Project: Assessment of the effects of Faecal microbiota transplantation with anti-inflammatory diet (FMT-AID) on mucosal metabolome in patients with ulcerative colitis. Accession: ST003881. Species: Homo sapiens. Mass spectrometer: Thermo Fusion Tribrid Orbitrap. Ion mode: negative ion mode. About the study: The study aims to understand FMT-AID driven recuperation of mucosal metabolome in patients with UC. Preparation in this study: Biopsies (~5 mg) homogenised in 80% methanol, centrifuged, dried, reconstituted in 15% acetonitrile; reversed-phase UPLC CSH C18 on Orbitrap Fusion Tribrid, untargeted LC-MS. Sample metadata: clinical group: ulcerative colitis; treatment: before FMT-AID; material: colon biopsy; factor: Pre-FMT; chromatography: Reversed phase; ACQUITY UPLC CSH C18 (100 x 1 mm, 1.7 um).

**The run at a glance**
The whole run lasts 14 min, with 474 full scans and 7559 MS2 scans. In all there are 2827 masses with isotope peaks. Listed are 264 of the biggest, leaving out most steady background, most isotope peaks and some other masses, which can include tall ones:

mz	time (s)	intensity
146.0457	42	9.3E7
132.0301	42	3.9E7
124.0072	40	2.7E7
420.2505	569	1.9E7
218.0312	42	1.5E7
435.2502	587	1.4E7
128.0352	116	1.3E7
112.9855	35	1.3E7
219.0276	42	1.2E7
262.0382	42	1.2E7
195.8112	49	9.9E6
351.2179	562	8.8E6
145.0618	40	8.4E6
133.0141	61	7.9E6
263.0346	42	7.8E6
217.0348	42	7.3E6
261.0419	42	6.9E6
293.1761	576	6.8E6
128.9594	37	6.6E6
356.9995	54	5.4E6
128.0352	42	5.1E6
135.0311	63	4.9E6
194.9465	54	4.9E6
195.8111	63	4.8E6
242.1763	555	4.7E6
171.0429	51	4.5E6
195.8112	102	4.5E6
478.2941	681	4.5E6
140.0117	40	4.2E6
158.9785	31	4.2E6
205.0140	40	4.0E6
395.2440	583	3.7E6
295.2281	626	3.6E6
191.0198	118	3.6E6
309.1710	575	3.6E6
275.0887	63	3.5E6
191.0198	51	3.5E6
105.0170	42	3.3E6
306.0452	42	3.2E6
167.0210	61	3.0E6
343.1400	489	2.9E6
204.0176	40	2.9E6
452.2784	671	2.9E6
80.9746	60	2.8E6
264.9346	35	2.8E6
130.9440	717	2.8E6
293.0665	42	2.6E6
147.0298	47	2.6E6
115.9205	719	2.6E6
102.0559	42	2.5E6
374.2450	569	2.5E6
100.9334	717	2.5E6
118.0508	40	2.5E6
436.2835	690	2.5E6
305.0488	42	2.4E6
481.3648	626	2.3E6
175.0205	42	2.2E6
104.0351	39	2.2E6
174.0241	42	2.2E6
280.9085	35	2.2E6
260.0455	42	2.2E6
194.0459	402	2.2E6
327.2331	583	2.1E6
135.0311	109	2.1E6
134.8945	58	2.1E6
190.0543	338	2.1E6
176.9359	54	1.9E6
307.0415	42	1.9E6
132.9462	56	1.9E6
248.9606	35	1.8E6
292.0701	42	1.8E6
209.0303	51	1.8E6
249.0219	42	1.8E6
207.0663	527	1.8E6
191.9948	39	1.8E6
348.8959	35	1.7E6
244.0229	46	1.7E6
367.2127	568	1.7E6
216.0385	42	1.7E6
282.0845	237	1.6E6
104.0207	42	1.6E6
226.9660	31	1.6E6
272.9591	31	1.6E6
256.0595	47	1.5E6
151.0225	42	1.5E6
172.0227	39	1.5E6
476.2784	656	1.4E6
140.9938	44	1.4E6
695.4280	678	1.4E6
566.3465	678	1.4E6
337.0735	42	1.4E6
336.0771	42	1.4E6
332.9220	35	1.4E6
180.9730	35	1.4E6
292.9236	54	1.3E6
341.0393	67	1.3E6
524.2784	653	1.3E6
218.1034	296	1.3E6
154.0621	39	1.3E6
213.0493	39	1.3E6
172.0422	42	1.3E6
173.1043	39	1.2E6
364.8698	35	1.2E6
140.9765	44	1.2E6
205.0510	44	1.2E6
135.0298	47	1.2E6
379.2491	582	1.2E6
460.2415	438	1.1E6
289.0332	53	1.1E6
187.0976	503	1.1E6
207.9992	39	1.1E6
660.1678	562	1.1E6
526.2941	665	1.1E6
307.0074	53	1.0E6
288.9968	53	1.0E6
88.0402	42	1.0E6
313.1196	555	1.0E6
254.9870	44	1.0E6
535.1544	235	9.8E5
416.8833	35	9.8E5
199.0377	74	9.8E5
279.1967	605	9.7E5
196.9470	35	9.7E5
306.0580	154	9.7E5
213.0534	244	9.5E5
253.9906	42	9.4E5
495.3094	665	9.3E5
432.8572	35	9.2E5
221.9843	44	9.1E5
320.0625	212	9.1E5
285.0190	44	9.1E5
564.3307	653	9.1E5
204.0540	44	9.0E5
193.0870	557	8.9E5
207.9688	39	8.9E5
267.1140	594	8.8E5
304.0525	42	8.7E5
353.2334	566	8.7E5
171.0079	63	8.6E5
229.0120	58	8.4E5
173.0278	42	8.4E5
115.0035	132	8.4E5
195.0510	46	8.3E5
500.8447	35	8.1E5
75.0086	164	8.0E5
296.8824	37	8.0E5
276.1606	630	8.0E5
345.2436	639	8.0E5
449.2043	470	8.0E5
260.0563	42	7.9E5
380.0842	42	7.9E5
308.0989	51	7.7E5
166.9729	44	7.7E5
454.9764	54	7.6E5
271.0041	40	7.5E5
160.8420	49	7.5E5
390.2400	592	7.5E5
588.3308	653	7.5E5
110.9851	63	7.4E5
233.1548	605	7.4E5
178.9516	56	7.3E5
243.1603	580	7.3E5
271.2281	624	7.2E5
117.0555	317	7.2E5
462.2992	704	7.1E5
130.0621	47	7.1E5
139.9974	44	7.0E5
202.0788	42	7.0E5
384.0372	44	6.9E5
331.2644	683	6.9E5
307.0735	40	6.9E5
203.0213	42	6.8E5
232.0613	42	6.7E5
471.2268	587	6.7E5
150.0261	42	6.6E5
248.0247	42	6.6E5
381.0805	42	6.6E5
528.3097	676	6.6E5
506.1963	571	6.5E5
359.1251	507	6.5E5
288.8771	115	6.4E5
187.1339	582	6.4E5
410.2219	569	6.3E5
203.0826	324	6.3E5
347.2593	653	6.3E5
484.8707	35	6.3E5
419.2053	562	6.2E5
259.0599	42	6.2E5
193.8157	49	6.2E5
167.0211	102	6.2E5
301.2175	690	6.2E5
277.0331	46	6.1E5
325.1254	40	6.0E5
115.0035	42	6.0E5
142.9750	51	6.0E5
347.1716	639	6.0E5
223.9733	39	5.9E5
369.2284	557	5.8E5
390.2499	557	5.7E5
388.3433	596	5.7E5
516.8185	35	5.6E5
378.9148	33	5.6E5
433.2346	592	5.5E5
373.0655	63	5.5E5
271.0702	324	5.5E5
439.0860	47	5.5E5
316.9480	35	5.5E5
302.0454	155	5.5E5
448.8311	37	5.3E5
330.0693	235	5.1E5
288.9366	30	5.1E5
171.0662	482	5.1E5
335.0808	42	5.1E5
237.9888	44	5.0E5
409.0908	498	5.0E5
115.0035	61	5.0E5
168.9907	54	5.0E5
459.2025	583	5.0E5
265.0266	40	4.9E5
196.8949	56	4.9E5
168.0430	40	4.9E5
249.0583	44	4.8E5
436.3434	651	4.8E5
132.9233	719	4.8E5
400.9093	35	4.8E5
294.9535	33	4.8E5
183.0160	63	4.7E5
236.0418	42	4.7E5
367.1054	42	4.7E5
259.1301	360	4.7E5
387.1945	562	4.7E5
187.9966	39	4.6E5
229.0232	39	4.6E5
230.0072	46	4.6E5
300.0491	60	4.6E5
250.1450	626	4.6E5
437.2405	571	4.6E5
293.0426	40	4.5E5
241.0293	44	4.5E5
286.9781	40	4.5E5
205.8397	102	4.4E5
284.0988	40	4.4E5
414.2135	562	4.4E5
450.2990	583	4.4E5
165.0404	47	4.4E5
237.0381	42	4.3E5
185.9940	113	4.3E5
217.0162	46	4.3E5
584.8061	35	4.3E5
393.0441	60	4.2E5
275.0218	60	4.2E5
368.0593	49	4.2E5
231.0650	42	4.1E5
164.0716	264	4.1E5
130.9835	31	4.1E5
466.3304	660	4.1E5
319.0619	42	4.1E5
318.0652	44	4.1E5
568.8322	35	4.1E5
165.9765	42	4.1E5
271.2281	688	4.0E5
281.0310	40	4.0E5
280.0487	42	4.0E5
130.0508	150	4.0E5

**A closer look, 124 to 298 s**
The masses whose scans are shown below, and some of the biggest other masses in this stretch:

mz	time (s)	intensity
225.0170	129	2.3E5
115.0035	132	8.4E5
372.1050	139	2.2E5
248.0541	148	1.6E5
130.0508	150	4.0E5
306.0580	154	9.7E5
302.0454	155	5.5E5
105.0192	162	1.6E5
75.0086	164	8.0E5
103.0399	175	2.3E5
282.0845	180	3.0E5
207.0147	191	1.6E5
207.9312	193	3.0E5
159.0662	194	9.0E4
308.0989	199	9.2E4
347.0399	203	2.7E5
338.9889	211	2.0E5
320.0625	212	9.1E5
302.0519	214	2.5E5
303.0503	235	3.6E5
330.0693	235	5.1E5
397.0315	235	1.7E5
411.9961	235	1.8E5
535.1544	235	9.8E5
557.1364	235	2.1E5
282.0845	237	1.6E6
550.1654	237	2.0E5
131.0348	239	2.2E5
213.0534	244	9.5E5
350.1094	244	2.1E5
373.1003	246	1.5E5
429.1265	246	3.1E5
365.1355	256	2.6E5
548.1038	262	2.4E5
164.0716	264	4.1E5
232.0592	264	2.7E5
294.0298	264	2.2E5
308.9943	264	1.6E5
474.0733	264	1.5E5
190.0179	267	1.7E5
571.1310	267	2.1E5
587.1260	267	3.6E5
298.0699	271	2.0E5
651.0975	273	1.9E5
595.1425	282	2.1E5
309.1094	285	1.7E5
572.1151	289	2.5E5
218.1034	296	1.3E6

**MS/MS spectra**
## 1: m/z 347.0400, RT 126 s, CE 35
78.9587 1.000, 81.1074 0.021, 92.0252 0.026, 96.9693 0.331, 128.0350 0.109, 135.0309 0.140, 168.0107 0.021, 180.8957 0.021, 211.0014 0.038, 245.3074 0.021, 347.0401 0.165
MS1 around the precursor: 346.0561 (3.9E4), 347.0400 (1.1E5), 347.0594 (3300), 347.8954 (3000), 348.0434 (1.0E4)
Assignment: [M-H]- of Inosine-5'-monophosphate (C10H13N4O8P); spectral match. O=c1[nH]cnc2c1ncn2C1OC(COP(=O)(O)O)C(O)C1O.
Peak assignments:
- 78.9587 O3P- metaphosphate
- 92.0252 C4H2N3-
- 96.9693 H2O4P- dihydrogen phosphate
- 135.0309 C5H3N4O- from *n1cnc2c(=O)[nH]cnc21
- 347.0401 C10H12N4O8P- precursor

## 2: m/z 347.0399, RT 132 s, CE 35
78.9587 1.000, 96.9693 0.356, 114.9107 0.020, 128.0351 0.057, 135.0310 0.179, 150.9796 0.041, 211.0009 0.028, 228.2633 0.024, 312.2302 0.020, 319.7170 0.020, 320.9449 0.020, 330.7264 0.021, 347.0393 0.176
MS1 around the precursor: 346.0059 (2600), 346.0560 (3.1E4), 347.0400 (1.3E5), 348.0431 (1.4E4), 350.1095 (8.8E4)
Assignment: Level 2: Inosine-5'-monophosphate | C10H13N4O8P | [M-H]- | O=c1[nH]cnc2c1ncn2C1OC(COP(=O)(O)O)C(O)C1O.
Peak assignments:
- 78.9587 O3P- metaphosphate
- 96.9693 H2O4P- dihydrogen phosphate
- 135.0310 C5H3N4O- from *n1cnc2c(=O)[nH]cnc21
- 150.9796 C3H4O5P- (loss of C7H8N4O3)
- 211.0009 C5H8O7P- from *C1OC(COP(=O)(O)O)C(O)C1O
- 347.0393 C10H12N4O8P- precursor

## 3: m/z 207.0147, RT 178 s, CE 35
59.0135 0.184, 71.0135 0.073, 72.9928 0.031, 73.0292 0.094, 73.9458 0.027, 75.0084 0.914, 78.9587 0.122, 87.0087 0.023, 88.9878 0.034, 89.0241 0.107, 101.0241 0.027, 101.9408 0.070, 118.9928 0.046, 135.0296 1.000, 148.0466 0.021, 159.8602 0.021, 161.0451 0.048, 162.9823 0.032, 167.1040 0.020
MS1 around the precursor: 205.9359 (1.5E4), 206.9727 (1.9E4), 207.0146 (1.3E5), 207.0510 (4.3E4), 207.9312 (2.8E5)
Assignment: Ion C6H7O8-, likely [M-H]- of C6H8O8; structure open.
Peak assignments:
- 59.0135 C2H3O2- (loss of C4H4O6)
- 71.0135 C3H3O2- (loss of C3H4O6)
- 73.0292 C3H5O2- (loss of C3H2O6)
- 75.0084 C2H3O3- (loss of C4H4O5)
- 89.0241 C3H5O3- (loss of C3H2O5)
- 135.0296 C4H7O5- (loss of C2O3)
Chance of each structure for C6H8O8 [M-H]-:
- 3,4-dihydroxy-2-oxalooxybutanoic acid, O=C(O)C(=O)OC(C(=O)O)C(O)CO: 0.37
- 2,3-dihydroxy-4-oxalooxybutanoic acid, O=C(O)C(=O)OCC(O)C(O)C(=O)O (in silico): 0.07
- 2,4-dihydroxy-3-oxalooxybutanoic acid, O=C(O)C(=O)OC(CO)C(O)C(=O)O (in silico): 0.03
- none of these: 0.53

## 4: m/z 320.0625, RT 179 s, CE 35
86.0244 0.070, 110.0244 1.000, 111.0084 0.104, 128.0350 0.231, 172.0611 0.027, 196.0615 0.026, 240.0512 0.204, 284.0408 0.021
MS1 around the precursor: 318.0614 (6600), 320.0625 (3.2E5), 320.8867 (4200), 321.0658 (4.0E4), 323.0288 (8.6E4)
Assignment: Ion C11H14NO10-, likely [M-H]- of C11H15NO10; structure open. Likely class: Carboxylic acids and derivatives.
Peak assignments:
- 86.0244 C3H4NO2-
- 110.0244 C5H4NO2-
- 111.0084 C5H3O3-
- 128.0350 C5H6NO3- (loss of C6H8O7)
- 240.0512 C10H10NO6- (loss of CH4O4)
Chance of each structure for C11H15NO10 [M-H]-:
- O=C(O)CCC(NC(=O)CC(O)(CC(=O)O)C(=O)O)C(=O)O: 0.47
- O=C(O)CCC(NC(=O)C(O)(CC(=O)O)CC(=O)O)C(=O)O: 0.30
- none of these: 0.23

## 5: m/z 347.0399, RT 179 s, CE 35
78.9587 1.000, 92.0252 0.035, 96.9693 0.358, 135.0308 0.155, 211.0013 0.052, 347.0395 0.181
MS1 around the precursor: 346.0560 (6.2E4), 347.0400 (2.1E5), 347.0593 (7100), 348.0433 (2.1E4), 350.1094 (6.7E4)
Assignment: Inosine-5'-monophosphate, C10H13N4O8P, [M-H]-, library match (level 2). SMILES O=c1[nH]cnc2c1ncn2C1OC(COP(=O)(O)O)C(O)C1O. Belongs to Nucleosides, nucleotides, and analogues > Purine nucleotides.
Peak assignments:
- 78.9587 O3P- metaphosphate
- 92.0252 C4H2N3-
- 96.9693 H2O4P- dihydrogen phosphate
- 135.0308 C5H3N4O- from *n1cnc2c(=O)[nH]cnc21
- 347.0395 C10H12N4O8P- precursor

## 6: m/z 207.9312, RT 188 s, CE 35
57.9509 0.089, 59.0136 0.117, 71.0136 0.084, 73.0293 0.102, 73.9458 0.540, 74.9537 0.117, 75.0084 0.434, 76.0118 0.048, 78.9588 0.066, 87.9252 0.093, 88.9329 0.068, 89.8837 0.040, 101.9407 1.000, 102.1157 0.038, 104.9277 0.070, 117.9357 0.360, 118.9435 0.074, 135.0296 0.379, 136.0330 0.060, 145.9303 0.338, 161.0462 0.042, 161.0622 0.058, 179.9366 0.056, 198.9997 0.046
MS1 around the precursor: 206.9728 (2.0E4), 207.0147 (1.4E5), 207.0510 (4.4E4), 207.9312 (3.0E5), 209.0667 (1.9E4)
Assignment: Reads as inorganic or metal-containing ion.

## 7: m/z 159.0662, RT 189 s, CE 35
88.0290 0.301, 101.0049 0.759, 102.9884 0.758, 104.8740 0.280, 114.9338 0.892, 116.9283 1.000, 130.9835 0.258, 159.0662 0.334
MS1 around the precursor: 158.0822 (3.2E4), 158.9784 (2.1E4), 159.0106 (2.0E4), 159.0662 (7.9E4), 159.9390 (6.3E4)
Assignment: Tentative composition C7H11O4-. This scan alone may not settle the call. Much of the strong signal is not assigned to this ion.

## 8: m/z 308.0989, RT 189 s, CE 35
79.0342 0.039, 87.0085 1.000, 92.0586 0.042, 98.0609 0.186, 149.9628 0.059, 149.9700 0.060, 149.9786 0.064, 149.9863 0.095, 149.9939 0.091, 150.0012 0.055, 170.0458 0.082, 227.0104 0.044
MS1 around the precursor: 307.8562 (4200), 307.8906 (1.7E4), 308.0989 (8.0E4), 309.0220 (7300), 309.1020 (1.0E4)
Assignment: Tentatively N-acetylneuraminate, CC(=O)NC1C(O)CC(O)(C(=O)O)OC1C(O)C(O)CO (C11H19NO9, [M-H]-). Likely class: Organooxygen compounds.
Peak assignments:
- 87.0085 C3H3O3-
- 98.0609 C5H8NO-
- 170.0458 C7H8NO4- (loss of C4H10O5)
Chance of each structure for C11H19NO9 [M-H]-:
- N-acetylneuraminate, CC(=O)NC1C(O)CC(O)(C(=O)O)OC1C(O)C(O)CO: 0.68
- Aceneuramic acid, CC(=O)NC(C(O)CC(=O)C(=O)O)C(O)C(O)C(O)CO: 0.06
- none of these: 0.26

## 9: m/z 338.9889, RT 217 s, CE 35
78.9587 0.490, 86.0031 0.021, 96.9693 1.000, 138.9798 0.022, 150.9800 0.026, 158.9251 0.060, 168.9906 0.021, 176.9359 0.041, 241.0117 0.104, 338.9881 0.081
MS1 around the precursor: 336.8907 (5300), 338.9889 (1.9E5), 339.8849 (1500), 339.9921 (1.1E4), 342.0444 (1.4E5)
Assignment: Ion C6H13O12P2-, likely [M-H]- of C6H14O12P2; structure open. Likely class: Organooxygen compounds.
Peak assignments:
- 78.9587 O3P-
- 96.9693 H2O4P-
- 241.0117 C6H10O8P- (loss of H3PO4)
- 338.9881 C6H13O12P2- precursor

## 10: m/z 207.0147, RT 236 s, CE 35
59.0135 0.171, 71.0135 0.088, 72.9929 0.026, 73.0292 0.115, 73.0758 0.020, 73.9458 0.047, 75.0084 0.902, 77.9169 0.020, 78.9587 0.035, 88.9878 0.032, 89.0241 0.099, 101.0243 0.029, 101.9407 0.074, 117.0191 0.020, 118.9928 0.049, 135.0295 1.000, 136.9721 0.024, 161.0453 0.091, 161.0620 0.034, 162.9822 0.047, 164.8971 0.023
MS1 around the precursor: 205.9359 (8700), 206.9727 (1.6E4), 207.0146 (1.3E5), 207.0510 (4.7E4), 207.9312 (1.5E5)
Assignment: Ion C6H7O8-, likely [M-H]- of C6H8O8; structure open.
Peak assignments:
- 59.0135 C2H3O2- (loss of C4H4O6)
- 71.0135 C3H3O2- (loss of C3H4O6)
- 73.0292 C3H5O2- (loss of C3H2O6)
- 75.0084 C2H3O3- (loss of C4H4O5)
- 89.0241 C3H5O3- (loss of C3H2O5)
- 135.0295 C4H7O5- (loss of C2O3)
Chance of each structure for C6H8O8 [M-H]-:
- 3,4-dihydroxy-2-oxalooxybutanoic acid, O=C(O)C(=O)OC(C(=O)O)C(O)CO: 0.37
- 2,3-dihydroxy-4-oxalooxybutanoic acid, O=C(O)C(=O)OCC(O)C(O)C(=O)O (in silico): 0.07
- 2,4-dihydroxy-3-oxalooxybutanoic acid, O=C(O)C(=O)OC(CO)C(O)C(=O)O (in silico): 0.03
- none of these: 0.53

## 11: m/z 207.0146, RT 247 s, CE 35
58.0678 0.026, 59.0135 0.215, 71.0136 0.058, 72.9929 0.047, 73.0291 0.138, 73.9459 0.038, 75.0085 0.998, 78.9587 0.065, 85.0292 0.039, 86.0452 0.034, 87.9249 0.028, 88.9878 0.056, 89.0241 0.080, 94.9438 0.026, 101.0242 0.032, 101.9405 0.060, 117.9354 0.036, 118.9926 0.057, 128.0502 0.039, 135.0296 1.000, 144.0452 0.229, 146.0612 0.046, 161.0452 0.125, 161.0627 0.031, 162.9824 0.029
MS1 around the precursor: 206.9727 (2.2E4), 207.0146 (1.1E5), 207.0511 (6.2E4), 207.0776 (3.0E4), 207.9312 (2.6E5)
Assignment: Ion C6H7O8-, likely [M-H]- of C6H8O8; structure open.
Peak assignments:
- 59.0135 C2H3O2- (loss of C4H4O6)
- 71.0136 C3H3O2- (loss of C3H4O6)
- 72.9929 C2HO3- (loss of C4H6O5)
- 73.0291 C3H5O2- (loss of C3H2O6)
- 75.0085 C2H3O3- (loss of C4H4O5)
- 88.9878 C2HO4- (loss of C4H6O4)
- 89.0241 C3H5O3- (loss of C3H2O5)
- 135.0296 C4H7O5- (loss of C2O3)
Chance of each structure for C6H8O8 [M-H]-:
- 3,4-dihydroxy-2-oxalooxybutanoic acid, O=C(O)C(=O)OC(C(=O)O)C(O)CO: 0.37
- 2,3-dihydroxy-4-oxalooxybutanoic acid, O=C(O)C(=O)OCC(O)C(O)C(=O)O (in silico): 0.07
- 2,4-dihydroxy-3-oxalooxybutanoic acid, O=C(O)C(=O)OC(CO)C(O)C(=O)O (in silico): 0.03
- none of these: 0.53

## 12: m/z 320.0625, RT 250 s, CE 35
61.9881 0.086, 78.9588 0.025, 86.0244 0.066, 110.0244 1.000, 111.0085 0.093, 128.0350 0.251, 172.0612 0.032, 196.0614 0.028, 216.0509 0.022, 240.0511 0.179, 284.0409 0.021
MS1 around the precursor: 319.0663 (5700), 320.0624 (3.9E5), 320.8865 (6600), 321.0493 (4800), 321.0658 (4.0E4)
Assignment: Ion C11H14NO10-, likely [M-H]- of C11H15NO10; structure open. Likely class: Carboxylic acids and derivatives.
Peak assignments:
- 86.0244 C3H4NO2-
- 110.0244 C5H4NO2-
- 111.0085 C5H3O3-
- 128.0350 C5H6NO3- (loss of C6H8O7)
- 240.0511 C10H10NO6- (loss of CH4O4)
Chance of each structure for C11H15NO10 [M-H]-:
- O=C(O)CCC(NC(=O)CC(O)(CC(=O)O)C(=O)O)C(=O)O: 0.47
- O=C(O)CCC(NC(=O)C(O)(CC(=O)O)CC(=O)O)C(=O)O: 0.30
- none of these: 0.23

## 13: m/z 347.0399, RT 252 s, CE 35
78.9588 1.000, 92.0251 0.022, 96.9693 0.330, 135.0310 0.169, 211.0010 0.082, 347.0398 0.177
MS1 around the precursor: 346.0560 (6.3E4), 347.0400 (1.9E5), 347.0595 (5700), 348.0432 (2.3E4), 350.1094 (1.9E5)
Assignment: [M-H]-, C10H13N4O8P, O=c1[nH]cnc2c1ncn2C1OC(COP(=O)(O)O)C(O)C1O, Inosine-5'-monophosphate [level 2]. (Nucleosides, nucleotides, and analogues > Purine nucleotides).
Peak assignments:
- 78.9588 O3P- metaphosphate
- 92.0251 C4H2N3-
- 96.9693 H2O4P- dihydrogen phosphate
- 135.0310 C5H3N4O- from *n1cnc2c(=O)[nH]cnc21
- 211.0010 C5H8O7P- from *C1OC(COP(=O)(O)O)C(O)C1O
- 347.0398 C10H12N4O8P- precursor

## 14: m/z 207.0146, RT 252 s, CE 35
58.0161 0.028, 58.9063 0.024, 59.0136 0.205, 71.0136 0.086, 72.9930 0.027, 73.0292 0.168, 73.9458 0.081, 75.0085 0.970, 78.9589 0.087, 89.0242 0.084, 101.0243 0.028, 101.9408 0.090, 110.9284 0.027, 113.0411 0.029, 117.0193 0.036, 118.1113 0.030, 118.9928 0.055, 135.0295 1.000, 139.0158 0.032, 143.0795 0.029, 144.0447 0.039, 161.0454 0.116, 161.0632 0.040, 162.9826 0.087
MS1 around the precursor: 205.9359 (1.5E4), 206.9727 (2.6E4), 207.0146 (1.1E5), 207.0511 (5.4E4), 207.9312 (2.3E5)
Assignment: Ion C6H7O8-, likely [M-H]- of C6H8O8; structure open.
Peak assignments:
- 59.0136 C2H3O2- (loss of C4H4O6)
- 71.0136 C3H3O2- (loss of C3H4O6)
- 73.0292 C3H5O2- (loss of C3H2O6)
- 75.0085 C2H3O3- (loss of C4H4O5)
- 89.0242 C3H5O3- (loss of C3H2O5)
- 135.0295 C4H7O5- (loss of C2O3)
Chance of each structure for C6H8O8 [M-H]-:
- 3,4-dihydroxy-2-oxalooxybutanoic acid, O=C(O)C(=O)OC(C(=O)O)C(O)CO: 0.37
- 2,3-dihydroxy-4-oxalooxybutanoic acid, O=C(O)C(=O)OCC(O)C(O)C(=O)O (in silico): 0.07
- 2,4-dihydroxy-3-oxalooxybutanoic acid, O=C(O)C(=O)OC(CO)C(O)C(=O)O (in silico): 0.03
- none of these: 0.53

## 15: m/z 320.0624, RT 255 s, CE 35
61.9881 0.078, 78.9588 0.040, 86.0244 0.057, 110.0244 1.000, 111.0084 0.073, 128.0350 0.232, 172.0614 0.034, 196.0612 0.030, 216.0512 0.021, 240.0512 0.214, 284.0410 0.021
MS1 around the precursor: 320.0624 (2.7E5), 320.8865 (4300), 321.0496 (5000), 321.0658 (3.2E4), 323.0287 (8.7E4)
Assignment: Ion C11H14NO10-, likely [M-H]- of C11H15NO10; structure open. Likely class: Carboxylic acids and derivatives.
Peak assignments:
- 86.0244 C3H4NO2-
- 110.0244 C5H4NO2-
- 111.0084 C5H3O3-
- 128.0350 C5H6NO3- (loss of C6H8O7)
- 240.0512 C10H10NO6- (loss of CH4O4)
Chance of each structure for C11H15NO10 [M-H]-:
- O=C(O)CCC(NC(=O)CC(O)(CC(=O)O)C(=O)O)C(=O)O: 0.47
- O=C(O)CCC(NC(=O)C(O)(CC(=O)O)CC(=O)O)C(=O)O: 0.30
- none of these: 0.23

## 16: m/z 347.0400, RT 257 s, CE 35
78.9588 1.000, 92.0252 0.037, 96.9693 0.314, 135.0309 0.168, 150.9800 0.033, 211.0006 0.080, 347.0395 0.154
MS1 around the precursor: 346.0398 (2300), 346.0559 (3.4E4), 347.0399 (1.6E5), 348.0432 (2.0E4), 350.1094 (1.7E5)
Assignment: Putatively Inosine-5'-monophosphate (C10H13N4O8P, [M-H]-): O=c1[nH]cnc2c1ncn2C1OC(COP(=O)(O)O)C(O)C1O. Belongs to Nucleosides, nucleotides, and analogues > Purine nucleotides.
Peak assignments:
- 78.9588 O3P- metaphosphate
- 92.0252 C4H2N3-
- 96.9693 H2O4P- dihydrogen phosphate
- 135.0309 C5H3N4O- from *n1cnc2c(=O)[nH]cnc21
- 150.9800 C3H4O5P- (loss of C7H8N4O3)
- 211.0006 C5H8O7P- from *C1OC(COP(=O)(O)O)C(O)C1O
- 347.0395 C10H12N4O8P- precursor

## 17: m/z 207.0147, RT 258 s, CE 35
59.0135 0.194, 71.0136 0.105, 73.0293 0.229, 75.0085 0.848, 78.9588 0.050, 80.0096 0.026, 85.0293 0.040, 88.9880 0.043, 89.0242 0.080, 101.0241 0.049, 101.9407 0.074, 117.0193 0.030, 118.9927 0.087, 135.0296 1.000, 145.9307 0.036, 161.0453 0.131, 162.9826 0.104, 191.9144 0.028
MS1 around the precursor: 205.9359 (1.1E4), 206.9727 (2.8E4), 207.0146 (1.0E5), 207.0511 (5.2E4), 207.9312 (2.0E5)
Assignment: Ion C6H7O8-, likely [M-H]- of C6H8O8; structure open.
Peak assignments:
- 59.0135 C2H3O2- (loss of C4H4O6)
- 71.0136 C3H3O2- (loss of C3H4O6)
- 73.0293 C3H5O2- (loss of C3H2O6)
- 75.0085 C2H3O3- (loss of C4H4O5)
- 88.9880 C2HO4- (loss of C4H6O4)
- 89.0242 C3H5O3- (loss of C3H2O5)
- 101.0241 C4H5O3- (loss of C2H2O5)
- 135.0296 C4H7O5- (loss of C2O3)
Chance of each structure for C6H8O8 [M-H]-:
- 3,4-dihydroxy-2-oxalooxybutanoic acid, O=C(O)C(=O)OC(C(=O)O)C(O)CO: 0.37
- 2,3-dihydroxy-4-oxalooxybutanoic acid, O=C(O)C(=O)OCC(O)C(O)C(=O)O (in silico): 0.07
- 2,4-dihydroxy-3-oxalooxybutanoic acid, O=C(O)C(=O)OC(CO)C(O)C(=O)O (in silico): 0.03
- none of these: 0.53

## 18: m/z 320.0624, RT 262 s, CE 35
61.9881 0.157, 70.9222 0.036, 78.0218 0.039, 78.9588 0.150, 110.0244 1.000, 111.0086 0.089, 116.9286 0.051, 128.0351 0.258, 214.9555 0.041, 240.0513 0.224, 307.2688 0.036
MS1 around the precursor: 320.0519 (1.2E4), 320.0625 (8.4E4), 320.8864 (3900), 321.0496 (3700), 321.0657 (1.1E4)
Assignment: Tentative composition C11H14NO10-.
Peak assignments:
- 110.0244 C5H4NO2-
- 111.0086 C5H3O3-
- 128.0351 C5H6NO3- (loss of C6H8O7)
- 240.0513 C10H10NO6- (loss of CH4O4)

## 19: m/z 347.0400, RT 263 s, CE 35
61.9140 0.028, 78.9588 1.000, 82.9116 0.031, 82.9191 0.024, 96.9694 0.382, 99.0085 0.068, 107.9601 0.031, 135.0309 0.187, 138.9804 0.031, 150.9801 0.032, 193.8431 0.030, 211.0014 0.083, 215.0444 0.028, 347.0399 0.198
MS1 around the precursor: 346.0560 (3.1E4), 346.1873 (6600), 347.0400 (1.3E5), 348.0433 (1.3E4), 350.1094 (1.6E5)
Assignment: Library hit: Inosine-5'-monophosphate; C10H13N4O8P; [M-H]-; O=c1[nH]cnc2c1ncn2C1OC(COP(=O)(O)O)C(O)C1O.
Peak assignments:
- 78.9588 O3P- metaphosphate
- 96.9694 H2O4P- dihydrogen phosphate
- 135.0309 C5H3N4O- from *n1cnc2c(=O)[nH]cnc21
- 150.9801 C3H4O5P- (loss of C7H8N4O3)
- 347.0399 C10H12N4O8P- precursor

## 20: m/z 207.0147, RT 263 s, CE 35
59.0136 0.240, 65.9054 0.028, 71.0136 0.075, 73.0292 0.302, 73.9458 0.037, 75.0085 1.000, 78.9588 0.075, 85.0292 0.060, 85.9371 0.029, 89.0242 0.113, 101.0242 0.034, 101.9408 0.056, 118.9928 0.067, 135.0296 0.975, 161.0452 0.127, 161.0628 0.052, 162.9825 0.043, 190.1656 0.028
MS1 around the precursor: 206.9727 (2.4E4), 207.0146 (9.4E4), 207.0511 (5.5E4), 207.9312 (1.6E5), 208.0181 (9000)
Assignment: Ion C6H7O8-, likely [M-H]- of C6H8O8; structure open.
Peak assignments:
- 59.0136 C2H3O2- (loss of C4H4O6)
- 71.0136 C3H3O2- (loss of C3H4O6)
- 73.0292 C3H5O2- (loss of C3H2O6)
- 75.0085 C2H3O3- (loss of C4H4O5)
- 85.0292 C4H5O2- (loss of C2H2O6)
- 89.0242 C3H5O3- (loss of C3H2O5)
- 135.0296 C4H7O5- (loss of C2O3)
Chance of each structure for C6H8O8 [M-H]-:
- 3,4-dihydroxy-2-oxalooxybutanoic acid, O=C(O)C(=O)OC(C(=O)O)C(O)CO: 0.37
- 2,3-dihydroxy-4-oxalooxybutanoic acid, O=C(O)C(=O)OCC(O)C(O)C(=O)O (in silico): 0.07
- 2,4-dihydroxy-3-oxalooxybutanoic acid, O=C(O)C(=O)OC(CO)C(O)C(=O)O (in silico): 0.03
- none of these: 0.53

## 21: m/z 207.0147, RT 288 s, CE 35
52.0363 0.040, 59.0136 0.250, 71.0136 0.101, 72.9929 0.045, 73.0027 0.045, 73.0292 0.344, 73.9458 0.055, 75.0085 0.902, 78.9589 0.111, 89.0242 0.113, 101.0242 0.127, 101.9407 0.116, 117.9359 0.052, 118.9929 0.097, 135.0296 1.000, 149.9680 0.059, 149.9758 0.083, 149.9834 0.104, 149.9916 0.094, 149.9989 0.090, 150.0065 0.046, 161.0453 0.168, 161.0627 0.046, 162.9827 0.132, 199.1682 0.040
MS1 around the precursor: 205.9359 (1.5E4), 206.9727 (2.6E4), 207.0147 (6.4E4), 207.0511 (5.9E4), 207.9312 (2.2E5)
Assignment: Ion C6H7O8-, likely [M-H]- of C6H8O8; structure open.
Peak assignments:
- 59.0136 C2H3O2- (loss of C4H4O6)
- 71.0136 C3H3O2- (loss of C3H4O6)
- 72.9929 C2HO3- (loss of C4H6O5)
- 73.0292 C3H5O2- (loss of C3H2O6)
- 75.0085 C2H3O3- (loss of C4H4O5)
- 89.0242 C3H5O3- (loss of C3H2O5)
- 101.0242 C4H5O3- (loss of C2H2O5)
- 135.0296 C4H7O5- (loss of C2O3)
Chance of each structure for C6H8O8 [M-H]-:
- 3,4-dihydroxy-2-oxalooxybutanoic acid, O=C(O)C(=O)OC(C(=O)O)C(O)CO: 0.37
- 2,3-dihydroxy-4-oxalooxybutanoic acid, O=C(O)C(=O)OCC(O)C(O)C(=O)O (in silico): 0.07
- 2,4-dihydroxy-3-oxalooxybutanoic acid, O=C(O)C(=O)OC(CO)C(O)C(=O)O (in silico): 0.03
- none of these: 0.53

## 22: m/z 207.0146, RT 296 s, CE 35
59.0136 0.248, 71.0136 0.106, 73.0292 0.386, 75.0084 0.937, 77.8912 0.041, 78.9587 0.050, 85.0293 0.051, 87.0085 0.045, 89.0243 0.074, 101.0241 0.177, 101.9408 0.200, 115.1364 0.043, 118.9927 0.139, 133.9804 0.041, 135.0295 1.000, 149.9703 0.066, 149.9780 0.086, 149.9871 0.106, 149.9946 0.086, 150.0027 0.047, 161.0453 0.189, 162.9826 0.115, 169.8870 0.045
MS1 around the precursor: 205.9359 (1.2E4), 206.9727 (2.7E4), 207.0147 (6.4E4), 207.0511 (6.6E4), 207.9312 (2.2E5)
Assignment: Ion C6H7O8-, likely [M-H]- of C6H8O8; structure open.
Peak assignments:
- 59.0136 C2H3O2- (loss of C4H4O6)
- 71.0136 C3H3O2- (loss of C3H4O6)
- 73.0292 C3H5O2- (loss of C3H2O6)
- 75.0084 C2H3O3- (loss of C4H4O5)
- 85.0293 C4H5O2- (loss of C2H2O6)
- 87.0085 C3H3O3- (loss of C3H4O5)
- 89.0243 C3H5O3- (loss of C3H2O5)
- 101.0241 C4H5O3- (loss of C2H2O5)
- 135.0295 C4H7O5- (loss of C2O3)
Chance of each structure for C6H8O8 [M-H]-:
- 3,4-dihydroxy-2-oxalooxybutanoic acid, O=C(O)C(=O)OC(C(=O)O)C(O)CO: 0.37
- 2,3-dihydroxy-4-oxalooxybutanoic acid, O=C(O)C(=O)OCC(O)C(O)C(=O)O (in silico): 0.07
- 2,4-dihydroxy-3-oxalooxybutanoic acid, O=C(O)C(=O)OC(CO)C(O)C(=O)O (in silico): 0.03
- none of these: 0.53

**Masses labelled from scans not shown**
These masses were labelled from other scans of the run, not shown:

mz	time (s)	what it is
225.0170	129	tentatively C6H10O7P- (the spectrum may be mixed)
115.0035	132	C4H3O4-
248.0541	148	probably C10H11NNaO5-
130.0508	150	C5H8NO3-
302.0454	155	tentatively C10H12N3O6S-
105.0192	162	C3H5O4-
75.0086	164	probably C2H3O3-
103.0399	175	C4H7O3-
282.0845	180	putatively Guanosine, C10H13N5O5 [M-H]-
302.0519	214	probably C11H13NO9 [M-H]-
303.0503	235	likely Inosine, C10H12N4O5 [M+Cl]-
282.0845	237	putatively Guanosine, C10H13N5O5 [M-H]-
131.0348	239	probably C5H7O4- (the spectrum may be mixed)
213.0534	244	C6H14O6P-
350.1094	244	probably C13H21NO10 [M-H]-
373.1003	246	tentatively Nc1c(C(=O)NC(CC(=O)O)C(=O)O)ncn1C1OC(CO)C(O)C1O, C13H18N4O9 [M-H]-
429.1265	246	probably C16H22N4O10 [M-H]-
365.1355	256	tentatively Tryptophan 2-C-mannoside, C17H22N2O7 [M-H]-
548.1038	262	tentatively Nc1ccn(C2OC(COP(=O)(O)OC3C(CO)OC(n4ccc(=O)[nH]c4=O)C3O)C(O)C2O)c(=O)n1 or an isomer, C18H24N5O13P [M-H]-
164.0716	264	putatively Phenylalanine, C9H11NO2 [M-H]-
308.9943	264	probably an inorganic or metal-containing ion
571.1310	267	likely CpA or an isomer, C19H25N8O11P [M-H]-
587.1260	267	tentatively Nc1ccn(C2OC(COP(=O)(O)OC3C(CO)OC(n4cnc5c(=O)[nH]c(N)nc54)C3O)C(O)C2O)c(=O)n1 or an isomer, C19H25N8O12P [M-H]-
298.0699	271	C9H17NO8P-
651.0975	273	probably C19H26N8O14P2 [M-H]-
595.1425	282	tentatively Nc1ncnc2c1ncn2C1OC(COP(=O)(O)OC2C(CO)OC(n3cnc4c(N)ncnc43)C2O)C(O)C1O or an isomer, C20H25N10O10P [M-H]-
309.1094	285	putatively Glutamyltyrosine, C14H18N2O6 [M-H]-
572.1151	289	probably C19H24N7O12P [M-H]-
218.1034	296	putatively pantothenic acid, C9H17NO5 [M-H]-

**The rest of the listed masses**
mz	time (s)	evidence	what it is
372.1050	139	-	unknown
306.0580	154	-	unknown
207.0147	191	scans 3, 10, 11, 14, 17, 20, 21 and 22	probably C6H8O8 [M-H]-
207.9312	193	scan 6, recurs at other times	probably an inorganic or metal-containing ion (perhaps background, or a peak's tail)
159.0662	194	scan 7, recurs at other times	tentatively C7H11O4- (the spectrum may be mixed) (perhaps background, or a peak's tail)
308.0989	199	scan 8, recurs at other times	tentatively N-acetylneuraminate, C11H19NO9 [M-H]- (perhaps background, or a peak's tail)
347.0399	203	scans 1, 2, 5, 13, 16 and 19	putatively Inosine-5'-monophosphate, C10H13N4O8P [M-H]-
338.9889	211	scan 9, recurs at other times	probably C6H14O12P2 [M-H]- (perhaps background, or a peak's tail)
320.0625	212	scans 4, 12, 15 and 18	probably C11H15NO10 [M-H]-
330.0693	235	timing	probably [M+NO3]- of the molecule that gives 303.0503 (likely Inosine)
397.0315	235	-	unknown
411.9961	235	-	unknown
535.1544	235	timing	probably [2M-H]- of the molecule that gives 303.0503 (likely Inosine)
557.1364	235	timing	probably [2M+Na-2H]- of the molecule that gives 303.0503 (likely Inosine)
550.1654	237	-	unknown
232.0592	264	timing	probably [M-H+HCOONa]- of the molecule that gives 164.0716 (putatively Phenylalanine)
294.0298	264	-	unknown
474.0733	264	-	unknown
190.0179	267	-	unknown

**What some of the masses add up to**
- At 235 s, 4 masses probably come from one molecule, likely Inosine (C10H12N4O5): 303.0503 [M+Cl]-, 330.0693 [M+NO3]-, 535.1544 [2M-H]- and 557.1364 [2M+Na-2H]-.
- At 264 s, 2 masses probably come from one molecule, putatively Phenylalanine (C9H11NO2): 164.0716 [M-H]- and 232.0592 [M-H+HCOONa]-.